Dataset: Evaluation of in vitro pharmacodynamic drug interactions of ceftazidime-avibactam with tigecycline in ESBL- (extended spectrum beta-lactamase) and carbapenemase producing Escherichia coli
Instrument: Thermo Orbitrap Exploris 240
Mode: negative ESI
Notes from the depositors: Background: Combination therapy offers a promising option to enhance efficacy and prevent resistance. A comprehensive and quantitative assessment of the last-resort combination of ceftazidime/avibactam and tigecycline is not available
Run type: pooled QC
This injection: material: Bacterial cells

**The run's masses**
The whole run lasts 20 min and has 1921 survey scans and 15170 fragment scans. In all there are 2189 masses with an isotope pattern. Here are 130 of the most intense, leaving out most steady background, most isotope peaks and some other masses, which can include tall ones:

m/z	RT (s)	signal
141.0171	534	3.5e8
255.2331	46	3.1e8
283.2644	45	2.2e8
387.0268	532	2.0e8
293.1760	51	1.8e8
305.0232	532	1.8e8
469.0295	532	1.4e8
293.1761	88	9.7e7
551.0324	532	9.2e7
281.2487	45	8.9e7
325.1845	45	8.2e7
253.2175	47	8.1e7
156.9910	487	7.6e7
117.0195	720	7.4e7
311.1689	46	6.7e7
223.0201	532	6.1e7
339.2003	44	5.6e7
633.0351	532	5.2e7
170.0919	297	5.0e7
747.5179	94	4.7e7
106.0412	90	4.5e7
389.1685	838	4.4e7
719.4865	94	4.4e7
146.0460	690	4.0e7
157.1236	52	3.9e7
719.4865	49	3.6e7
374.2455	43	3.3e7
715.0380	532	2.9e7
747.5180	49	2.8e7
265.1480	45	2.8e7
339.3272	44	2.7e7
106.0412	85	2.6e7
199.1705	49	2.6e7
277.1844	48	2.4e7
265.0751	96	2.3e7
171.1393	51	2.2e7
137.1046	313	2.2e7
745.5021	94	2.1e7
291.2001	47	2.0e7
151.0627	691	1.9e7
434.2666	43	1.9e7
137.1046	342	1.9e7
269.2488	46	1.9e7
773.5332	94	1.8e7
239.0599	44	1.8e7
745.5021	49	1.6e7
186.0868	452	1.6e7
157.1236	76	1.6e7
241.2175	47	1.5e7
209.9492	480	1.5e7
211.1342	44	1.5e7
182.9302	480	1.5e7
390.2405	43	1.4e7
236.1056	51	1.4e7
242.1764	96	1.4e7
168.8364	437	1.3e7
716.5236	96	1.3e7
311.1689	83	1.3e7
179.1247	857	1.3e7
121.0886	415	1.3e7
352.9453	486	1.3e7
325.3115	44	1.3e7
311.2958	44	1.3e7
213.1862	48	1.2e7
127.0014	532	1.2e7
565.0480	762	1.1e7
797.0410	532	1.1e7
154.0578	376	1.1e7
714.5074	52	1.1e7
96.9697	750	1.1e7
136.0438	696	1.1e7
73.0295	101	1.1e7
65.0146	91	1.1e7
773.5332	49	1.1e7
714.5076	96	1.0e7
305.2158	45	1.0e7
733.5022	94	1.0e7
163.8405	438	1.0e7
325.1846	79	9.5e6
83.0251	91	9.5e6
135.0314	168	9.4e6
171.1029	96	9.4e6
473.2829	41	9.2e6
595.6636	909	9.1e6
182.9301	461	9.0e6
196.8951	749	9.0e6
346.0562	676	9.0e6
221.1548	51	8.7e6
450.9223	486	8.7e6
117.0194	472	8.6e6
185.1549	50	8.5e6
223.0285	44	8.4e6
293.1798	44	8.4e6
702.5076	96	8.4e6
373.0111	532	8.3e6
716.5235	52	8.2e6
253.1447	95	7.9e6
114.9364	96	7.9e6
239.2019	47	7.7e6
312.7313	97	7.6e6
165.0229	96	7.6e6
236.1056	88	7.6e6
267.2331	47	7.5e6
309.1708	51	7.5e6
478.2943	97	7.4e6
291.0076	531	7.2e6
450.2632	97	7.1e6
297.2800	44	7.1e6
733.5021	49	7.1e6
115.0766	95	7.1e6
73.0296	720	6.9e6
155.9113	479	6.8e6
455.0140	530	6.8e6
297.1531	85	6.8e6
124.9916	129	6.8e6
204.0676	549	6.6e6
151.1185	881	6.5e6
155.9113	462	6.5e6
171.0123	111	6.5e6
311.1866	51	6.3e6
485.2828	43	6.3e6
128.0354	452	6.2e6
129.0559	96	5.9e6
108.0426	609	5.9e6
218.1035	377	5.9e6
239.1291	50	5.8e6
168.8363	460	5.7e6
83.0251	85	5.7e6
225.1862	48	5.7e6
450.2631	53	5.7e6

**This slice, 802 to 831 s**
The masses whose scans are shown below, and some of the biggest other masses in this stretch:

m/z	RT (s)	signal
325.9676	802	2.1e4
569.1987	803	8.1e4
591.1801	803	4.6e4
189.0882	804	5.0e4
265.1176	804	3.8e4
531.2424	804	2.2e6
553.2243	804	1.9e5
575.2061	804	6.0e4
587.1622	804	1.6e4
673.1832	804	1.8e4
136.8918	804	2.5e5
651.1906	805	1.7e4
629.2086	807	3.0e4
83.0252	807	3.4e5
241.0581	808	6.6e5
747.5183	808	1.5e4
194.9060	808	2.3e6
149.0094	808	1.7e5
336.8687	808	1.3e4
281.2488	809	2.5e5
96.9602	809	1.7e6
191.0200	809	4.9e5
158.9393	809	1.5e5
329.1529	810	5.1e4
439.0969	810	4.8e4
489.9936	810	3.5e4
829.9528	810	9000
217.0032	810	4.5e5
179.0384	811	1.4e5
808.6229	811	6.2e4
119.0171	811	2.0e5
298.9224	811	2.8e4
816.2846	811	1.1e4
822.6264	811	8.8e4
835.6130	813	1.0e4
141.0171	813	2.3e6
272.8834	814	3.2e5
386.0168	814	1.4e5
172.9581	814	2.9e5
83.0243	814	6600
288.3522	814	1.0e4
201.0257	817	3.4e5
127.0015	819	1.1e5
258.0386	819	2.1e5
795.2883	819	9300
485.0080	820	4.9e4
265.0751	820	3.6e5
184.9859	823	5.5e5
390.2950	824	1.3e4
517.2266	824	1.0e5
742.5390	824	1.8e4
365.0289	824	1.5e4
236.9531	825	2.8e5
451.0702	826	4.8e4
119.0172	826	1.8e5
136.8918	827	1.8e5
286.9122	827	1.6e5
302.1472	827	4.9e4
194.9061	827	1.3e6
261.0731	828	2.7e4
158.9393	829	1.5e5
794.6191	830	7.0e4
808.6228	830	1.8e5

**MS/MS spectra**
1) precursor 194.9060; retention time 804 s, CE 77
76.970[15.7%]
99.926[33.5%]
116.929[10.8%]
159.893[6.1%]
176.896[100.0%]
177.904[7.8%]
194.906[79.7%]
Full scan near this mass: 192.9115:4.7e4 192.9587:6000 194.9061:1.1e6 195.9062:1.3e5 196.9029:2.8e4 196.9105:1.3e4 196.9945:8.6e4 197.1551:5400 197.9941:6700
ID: Likely inorganic or metal-containing ion.

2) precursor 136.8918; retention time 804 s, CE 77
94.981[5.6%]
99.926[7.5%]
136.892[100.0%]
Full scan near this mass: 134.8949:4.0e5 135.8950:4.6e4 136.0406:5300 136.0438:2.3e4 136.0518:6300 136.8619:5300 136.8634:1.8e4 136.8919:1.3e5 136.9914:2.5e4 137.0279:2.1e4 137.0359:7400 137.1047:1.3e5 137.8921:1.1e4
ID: Likely inorganic or metal-containing ion. This scan alone may not settle the call. The spectrum may be mixed.

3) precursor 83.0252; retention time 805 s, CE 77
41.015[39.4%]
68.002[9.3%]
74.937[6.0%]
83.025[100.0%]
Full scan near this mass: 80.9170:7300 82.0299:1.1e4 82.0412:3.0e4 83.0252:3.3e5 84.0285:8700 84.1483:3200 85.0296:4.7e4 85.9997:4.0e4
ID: Likely formula C3H4N2O ([M-H]-, ion C3H3N2O-).
Chance of each structure for C3H4N2O [M-H]-:
- 28% 1,3-Dihydroimidazol-2-one, O=c1[nH]cc[nH]1
- 4% Cyanoacetamide, N#CCC(N)=O
- 68% not listed
Assigned peaks:
- 68.002 = C2N2O-•
- 83.025 = precursor

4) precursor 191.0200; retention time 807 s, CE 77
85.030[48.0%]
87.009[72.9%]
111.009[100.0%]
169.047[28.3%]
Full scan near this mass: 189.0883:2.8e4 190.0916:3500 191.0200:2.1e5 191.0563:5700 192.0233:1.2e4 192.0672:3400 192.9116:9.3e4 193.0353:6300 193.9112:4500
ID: [M-H]- of C6H8O7; probably Citric acid, O=C(O)CC(O)(CC(=O)O)C(=O)O or a near isomer.
Chance of each structure for C6H8O7 [M-H]-:
- 44% Citric acid, O=C(O)CC(O)(CC(=O)O)C(=O)O
- 56% not listed
Assigned peaks:
- 85.030 = C4H5O2- (C2H2O5 lost)
- 87.009 = C3H3O3- (C3H4O4 lost)
- 111.009 = C5H3O3- (CH4O4 lost)

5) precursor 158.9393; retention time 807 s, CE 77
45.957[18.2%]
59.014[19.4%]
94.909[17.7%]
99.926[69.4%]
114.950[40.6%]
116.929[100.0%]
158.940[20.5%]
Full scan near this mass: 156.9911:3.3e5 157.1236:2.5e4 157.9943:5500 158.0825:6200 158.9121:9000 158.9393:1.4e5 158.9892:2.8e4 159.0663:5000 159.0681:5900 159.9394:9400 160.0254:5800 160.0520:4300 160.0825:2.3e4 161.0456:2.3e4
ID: Likely inorganic or metal-containing ion.

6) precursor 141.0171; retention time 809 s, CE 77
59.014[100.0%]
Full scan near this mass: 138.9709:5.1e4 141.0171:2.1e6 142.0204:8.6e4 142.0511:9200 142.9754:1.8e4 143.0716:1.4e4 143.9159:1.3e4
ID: Ion formula probably C4H6NaO4-. Another ion of the same compound would help confirm this.
Assigned peaks:
- 59.014 = C2H3O2- (C2H3NaO2 lost)

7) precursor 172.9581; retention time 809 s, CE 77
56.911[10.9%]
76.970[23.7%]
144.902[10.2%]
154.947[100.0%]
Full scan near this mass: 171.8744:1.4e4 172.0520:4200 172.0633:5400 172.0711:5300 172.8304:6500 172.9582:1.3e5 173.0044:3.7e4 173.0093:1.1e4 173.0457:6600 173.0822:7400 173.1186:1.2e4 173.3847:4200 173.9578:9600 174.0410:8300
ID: Ion formula probably C2H5O5S2-. This scan alone may not settle the call.
Assigned peaks:
- 76.970 = CHO2S- (CH4O3S lost)
- 154.947 = C2H3O4S2- (H2O lost)

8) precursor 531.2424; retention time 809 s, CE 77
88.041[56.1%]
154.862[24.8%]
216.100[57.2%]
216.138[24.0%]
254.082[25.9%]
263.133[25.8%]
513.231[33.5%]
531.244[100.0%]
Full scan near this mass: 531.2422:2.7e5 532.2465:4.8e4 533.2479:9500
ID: Tentatively CC(N)C(=O)NC(CCC(=O)NC(CCCC(N)C(=O)O)C(=O)NC(C)C(=O)NC(C)C(=O)O)C(=O)O or a related isomer (C21H36N6O10, [M-H]-). Likely class: Carboxylic acids and derivatives. This scan alone may not settle the call.
Chance of each structure for C21H36N6O10 [M-H]-:
- 24% CC(N)C(=O)NC(CCC(=O)NC(CCCC(N)C(=O)O)C(=O)NC(C)C(=O)NC(C)C(=O)O)C(=O)O
- 76% not listed
Assigned peaks:
- 88.041 = C3H6NO2-
- 216.100 = C8H14N3O4-
- 216.138 = C12H16N4-•
- 254.082 = C15H12NO3-
- 263.133 = C18H17NO-•
- 513.231 = C21H33N6O9- (H2O lost)
- 531.244 = precursor

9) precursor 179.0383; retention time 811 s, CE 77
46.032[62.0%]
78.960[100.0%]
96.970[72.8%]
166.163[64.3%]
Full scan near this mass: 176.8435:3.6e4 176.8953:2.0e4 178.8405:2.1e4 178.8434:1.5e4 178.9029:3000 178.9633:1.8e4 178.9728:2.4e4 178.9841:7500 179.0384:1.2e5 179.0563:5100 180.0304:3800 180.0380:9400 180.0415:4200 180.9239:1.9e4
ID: Ion formula probably C6H11O4S-. This scan alone may not settle the call. Some main peaks are unassigned, so the spectrum may be mixed.

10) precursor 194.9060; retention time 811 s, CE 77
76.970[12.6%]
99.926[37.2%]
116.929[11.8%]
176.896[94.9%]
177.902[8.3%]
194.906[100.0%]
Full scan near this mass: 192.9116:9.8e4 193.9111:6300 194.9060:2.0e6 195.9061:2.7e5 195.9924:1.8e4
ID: Likely inorganic or metal-containing ion.

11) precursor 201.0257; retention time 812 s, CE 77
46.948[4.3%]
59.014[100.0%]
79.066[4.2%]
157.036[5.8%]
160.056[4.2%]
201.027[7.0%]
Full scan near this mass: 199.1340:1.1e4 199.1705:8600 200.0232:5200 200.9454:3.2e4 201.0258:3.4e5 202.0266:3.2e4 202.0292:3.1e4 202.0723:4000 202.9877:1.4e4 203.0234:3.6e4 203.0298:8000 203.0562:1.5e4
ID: Tentative formulas, best first: C5H13O4S2-, score 0.12. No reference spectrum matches.

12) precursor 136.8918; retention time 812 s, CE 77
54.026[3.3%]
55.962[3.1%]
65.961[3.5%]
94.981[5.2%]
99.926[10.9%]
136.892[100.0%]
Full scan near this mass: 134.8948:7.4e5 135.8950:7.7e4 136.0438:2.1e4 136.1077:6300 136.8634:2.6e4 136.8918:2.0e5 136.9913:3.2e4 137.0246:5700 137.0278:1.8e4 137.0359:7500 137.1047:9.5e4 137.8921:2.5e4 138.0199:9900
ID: Likely inorganic or metal-containing ion. The spectrum may be mixed.

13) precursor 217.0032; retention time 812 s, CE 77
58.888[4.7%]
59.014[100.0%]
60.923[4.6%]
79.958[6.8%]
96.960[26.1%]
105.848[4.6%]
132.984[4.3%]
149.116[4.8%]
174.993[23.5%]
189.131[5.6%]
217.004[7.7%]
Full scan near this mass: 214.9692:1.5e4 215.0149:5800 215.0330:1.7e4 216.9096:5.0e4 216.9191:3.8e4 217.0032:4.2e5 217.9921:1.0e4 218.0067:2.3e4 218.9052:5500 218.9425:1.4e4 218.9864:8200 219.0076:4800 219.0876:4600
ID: Losses from the precursor: C2H2O to 174.993. Tentative formulas, best first: C4H11O6P2-, score 0.17; C5H5N4O4S-, score 0.10. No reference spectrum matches.

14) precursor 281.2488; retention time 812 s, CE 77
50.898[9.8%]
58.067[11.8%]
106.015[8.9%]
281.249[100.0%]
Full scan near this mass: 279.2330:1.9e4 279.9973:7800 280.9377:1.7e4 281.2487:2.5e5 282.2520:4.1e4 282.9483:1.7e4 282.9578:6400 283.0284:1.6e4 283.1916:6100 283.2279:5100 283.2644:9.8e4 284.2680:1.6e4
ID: Composition C18H33O2-; not identified further.

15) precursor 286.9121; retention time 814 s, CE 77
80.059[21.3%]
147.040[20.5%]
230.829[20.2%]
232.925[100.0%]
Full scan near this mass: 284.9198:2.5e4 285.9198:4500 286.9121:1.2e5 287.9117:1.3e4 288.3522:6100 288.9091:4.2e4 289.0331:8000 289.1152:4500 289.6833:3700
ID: Likely inorganic or metal-containing ion.

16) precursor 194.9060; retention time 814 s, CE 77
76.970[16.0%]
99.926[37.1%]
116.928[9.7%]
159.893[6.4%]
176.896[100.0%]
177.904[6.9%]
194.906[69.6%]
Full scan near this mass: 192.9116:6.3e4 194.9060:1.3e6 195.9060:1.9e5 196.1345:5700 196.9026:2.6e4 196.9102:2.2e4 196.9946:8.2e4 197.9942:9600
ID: Likely inorganic or metal-containing ion.

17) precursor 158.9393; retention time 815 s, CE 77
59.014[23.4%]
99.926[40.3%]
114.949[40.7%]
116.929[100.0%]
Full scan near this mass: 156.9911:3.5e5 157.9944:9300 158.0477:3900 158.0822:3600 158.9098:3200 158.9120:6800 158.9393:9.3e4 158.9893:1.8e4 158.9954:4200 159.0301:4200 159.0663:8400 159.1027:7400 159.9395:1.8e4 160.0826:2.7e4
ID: Likely inorganic or metal-containing ion.

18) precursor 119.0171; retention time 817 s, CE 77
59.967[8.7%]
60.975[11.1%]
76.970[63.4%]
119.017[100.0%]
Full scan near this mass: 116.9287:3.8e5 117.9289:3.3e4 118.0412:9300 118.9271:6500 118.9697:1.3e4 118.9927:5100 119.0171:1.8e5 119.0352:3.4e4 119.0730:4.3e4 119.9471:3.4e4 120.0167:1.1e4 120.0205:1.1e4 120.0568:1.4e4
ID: Ion formula probably C4H7O2S-.
Assigned peaks:
- 60.975 = CHOS- (C3H6O lost)
- 76.970 = CHO2S- (C3H6 lost)
- 119.017 = precursor

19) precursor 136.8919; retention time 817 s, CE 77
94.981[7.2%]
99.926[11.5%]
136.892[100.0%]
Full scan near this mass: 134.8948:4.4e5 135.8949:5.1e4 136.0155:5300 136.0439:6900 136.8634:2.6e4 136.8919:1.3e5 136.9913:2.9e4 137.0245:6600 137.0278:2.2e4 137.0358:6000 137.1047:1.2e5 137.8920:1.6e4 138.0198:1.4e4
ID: Likely inorganic or metal-containing ion. This scan alone may not settle the call. The spectrum may be mixed.

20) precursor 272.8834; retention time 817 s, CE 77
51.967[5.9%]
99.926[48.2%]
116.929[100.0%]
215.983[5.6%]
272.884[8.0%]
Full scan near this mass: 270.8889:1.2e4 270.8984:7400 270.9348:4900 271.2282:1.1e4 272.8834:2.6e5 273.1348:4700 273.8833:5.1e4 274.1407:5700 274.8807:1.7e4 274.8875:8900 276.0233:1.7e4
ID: Likely inorganic or metal-containing ion.

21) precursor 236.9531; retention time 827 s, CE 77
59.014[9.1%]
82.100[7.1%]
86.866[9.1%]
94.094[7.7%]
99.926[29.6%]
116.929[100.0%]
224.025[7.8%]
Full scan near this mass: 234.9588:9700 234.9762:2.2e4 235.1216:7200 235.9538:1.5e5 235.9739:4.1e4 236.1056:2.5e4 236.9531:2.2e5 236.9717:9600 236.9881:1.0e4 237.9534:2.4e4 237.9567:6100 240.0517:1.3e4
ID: Likely inorganic or metal-containing ion. This scan alone may not settle the call.

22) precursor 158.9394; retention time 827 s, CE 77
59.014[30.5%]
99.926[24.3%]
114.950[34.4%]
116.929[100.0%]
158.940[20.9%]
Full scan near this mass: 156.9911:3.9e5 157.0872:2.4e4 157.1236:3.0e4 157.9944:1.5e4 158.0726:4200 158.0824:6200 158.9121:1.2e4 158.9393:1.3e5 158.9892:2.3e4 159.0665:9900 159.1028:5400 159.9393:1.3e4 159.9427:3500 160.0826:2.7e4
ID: Likely inorganic or metal-containing ion.

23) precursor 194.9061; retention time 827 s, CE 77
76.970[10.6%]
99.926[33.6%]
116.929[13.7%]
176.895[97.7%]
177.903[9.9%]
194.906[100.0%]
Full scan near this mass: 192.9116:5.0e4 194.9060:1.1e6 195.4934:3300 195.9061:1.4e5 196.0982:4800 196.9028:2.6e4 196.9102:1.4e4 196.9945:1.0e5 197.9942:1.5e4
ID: Likely inorganic or metal-containing ion.

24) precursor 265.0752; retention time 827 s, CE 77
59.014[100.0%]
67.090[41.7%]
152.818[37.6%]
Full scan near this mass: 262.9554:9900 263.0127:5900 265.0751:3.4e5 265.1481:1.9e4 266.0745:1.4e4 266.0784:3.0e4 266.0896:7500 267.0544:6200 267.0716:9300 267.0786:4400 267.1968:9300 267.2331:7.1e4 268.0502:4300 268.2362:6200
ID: Ion formula probably C10H17O6S-. This scan alone may not settle the call.
Assigned peaks:
- 59.014 = C2H3O2-

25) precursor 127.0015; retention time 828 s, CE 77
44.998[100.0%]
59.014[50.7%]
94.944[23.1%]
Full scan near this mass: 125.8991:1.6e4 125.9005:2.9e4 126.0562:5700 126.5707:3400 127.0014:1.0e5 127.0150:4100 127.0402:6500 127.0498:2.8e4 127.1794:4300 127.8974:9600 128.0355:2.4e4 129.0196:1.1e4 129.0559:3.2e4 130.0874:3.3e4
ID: Likely salt cluster ion: C3H4O4Na-.

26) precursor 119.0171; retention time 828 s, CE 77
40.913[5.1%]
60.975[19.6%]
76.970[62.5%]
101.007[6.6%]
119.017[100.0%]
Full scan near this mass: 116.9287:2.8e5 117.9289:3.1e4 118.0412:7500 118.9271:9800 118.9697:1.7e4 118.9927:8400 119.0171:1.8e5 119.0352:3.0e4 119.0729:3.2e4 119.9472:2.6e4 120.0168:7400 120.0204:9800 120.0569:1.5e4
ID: Ion formula probably C4H7O2S-. Likely class: Sulfonyls.
Assigned peaks:
- 60.975 = CHOS- (C3H6O lost)
- 76.970 = CHO2S- (C3H6 lost)
- 101.007 = C4H5OS- (H2O lost)
- 119.017 = precursor

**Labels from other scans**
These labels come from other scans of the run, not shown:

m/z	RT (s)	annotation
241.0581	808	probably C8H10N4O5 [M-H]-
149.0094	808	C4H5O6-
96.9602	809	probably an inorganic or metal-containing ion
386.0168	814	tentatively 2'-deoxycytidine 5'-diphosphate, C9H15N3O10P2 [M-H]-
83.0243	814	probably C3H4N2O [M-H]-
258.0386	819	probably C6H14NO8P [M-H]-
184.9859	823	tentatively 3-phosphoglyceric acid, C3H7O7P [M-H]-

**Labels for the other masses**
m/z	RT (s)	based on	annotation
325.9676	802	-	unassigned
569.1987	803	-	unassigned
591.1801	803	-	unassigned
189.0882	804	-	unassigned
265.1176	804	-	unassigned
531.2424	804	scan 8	tentatively CC(N)C(=O)NC(CCC(=O)NC(CCCC(N)C(=O)O)C(=O)NC(C)C(=O)NC(C)C(=O)O)C(=O)O or an isomer, C21H36N6O10 [M-H]-
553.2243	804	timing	probably [M+Na-2H]- of the molecule that gives 531.2424 (C21H36N6O10)
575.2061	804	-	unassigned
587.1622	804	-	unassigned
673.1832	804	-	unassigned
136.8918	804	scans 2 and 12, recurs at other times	probably an inorganic or metal-containing ion (perhaps background, or a peak's tail)
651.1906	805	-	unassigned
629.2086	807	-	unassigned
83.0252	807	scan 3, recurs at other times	probably C3H4N2O [M-H]- (perhaps background, or a peak's tail)
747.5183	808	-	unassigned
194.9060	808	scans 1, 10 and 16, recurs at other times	probably an inorganic or metal-containing ion (perhaps background, or a peak's tail)
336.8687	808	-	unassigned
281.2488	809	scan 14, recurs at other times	probably C18H33O2- (perhaps background, or a peak's tail)
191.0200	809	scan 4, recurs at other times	likely Citric acid or an isomer, C6H8O7 [M-H]- (perhaps background, or a peak's tail)
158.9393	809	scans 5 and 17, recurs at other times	probably an inorganic or metal-containing ion (perhaps background, or a peak's tail)
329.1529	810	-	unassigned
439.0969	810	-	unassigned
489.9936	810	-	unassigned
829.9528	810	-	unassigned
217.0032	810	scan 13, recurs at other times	unassigned (perhaps background, or a peak's tail)
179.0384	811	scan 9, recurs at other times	tentatively C6H11O4S- (the spectrum may be mixed) (perhaps background, or a peak's tail)
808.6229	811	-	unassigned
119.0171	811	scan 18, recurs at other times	tentatively C4H7O2S- (perhaps background, or a peak's tail)
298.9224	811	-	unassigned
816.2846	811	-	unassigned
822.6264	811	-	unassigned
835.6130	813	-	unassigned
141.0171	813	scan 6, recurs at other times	tentatively C4H6NaO4- (perhaps background, or a peak's tail)
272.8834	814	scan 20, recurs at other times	probably an inorganic or metal-containing ion (perhaps background, or a peak's tail)
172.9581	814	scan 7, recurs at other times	tentatively C2H5O5S2- (perhaps background, or a peak's tail)
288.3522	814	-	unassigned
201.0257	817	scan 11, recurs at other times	unassigned (perhaps background, or a peak's tail)
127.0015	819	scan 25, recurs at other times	probably a salt cluster ion (perhaps background, or a peak's tail)
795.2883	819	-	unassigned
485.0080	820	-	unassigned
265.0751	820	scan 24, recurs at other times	tentatively C10H17O6S- (perhaps background, or a peak's tail)
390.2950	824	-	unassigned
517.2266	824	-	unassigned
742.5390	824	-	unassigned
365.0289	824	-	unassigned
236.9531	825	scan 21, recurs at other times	probably an inorganic or metal-containing ion (perhaps background, or a peak's tail)
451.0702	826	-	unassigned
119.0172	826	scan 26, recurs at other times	tentatively C4H7O2S- (perhaps background, or a peak's tail)
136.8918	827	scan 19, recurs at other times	probably an inorganic or metal-containing ion (perhaps background, or a peak's tail)
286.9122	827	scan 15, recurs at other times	probably an inorganic or metal-containing ion (perhaps background, or a peak's tail)
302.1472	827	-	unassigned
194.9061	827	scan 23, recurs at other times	probably an inorganic or metal-containing ion (perhaps background, or a peak's tail)
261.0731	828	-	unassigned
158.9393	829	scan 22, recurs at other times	probably an inorganic or metal-containing ion (perhaps background, or a peak's tail)
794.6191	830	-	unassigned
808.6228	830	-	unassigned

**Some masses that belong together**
- At 804 s, 2 masses probably come from one molecule, tentatively CC(N)C(=O)NC(CCC(=O)NC(CCCC(N)C(=O)O)C(=O)NC(C)C(=O)NC(C)C(=O)O)C(=O)O or an isomer (C21H36N6O10): 531.2424 [M-H]- and 553.2243 [M+Na-2H]-.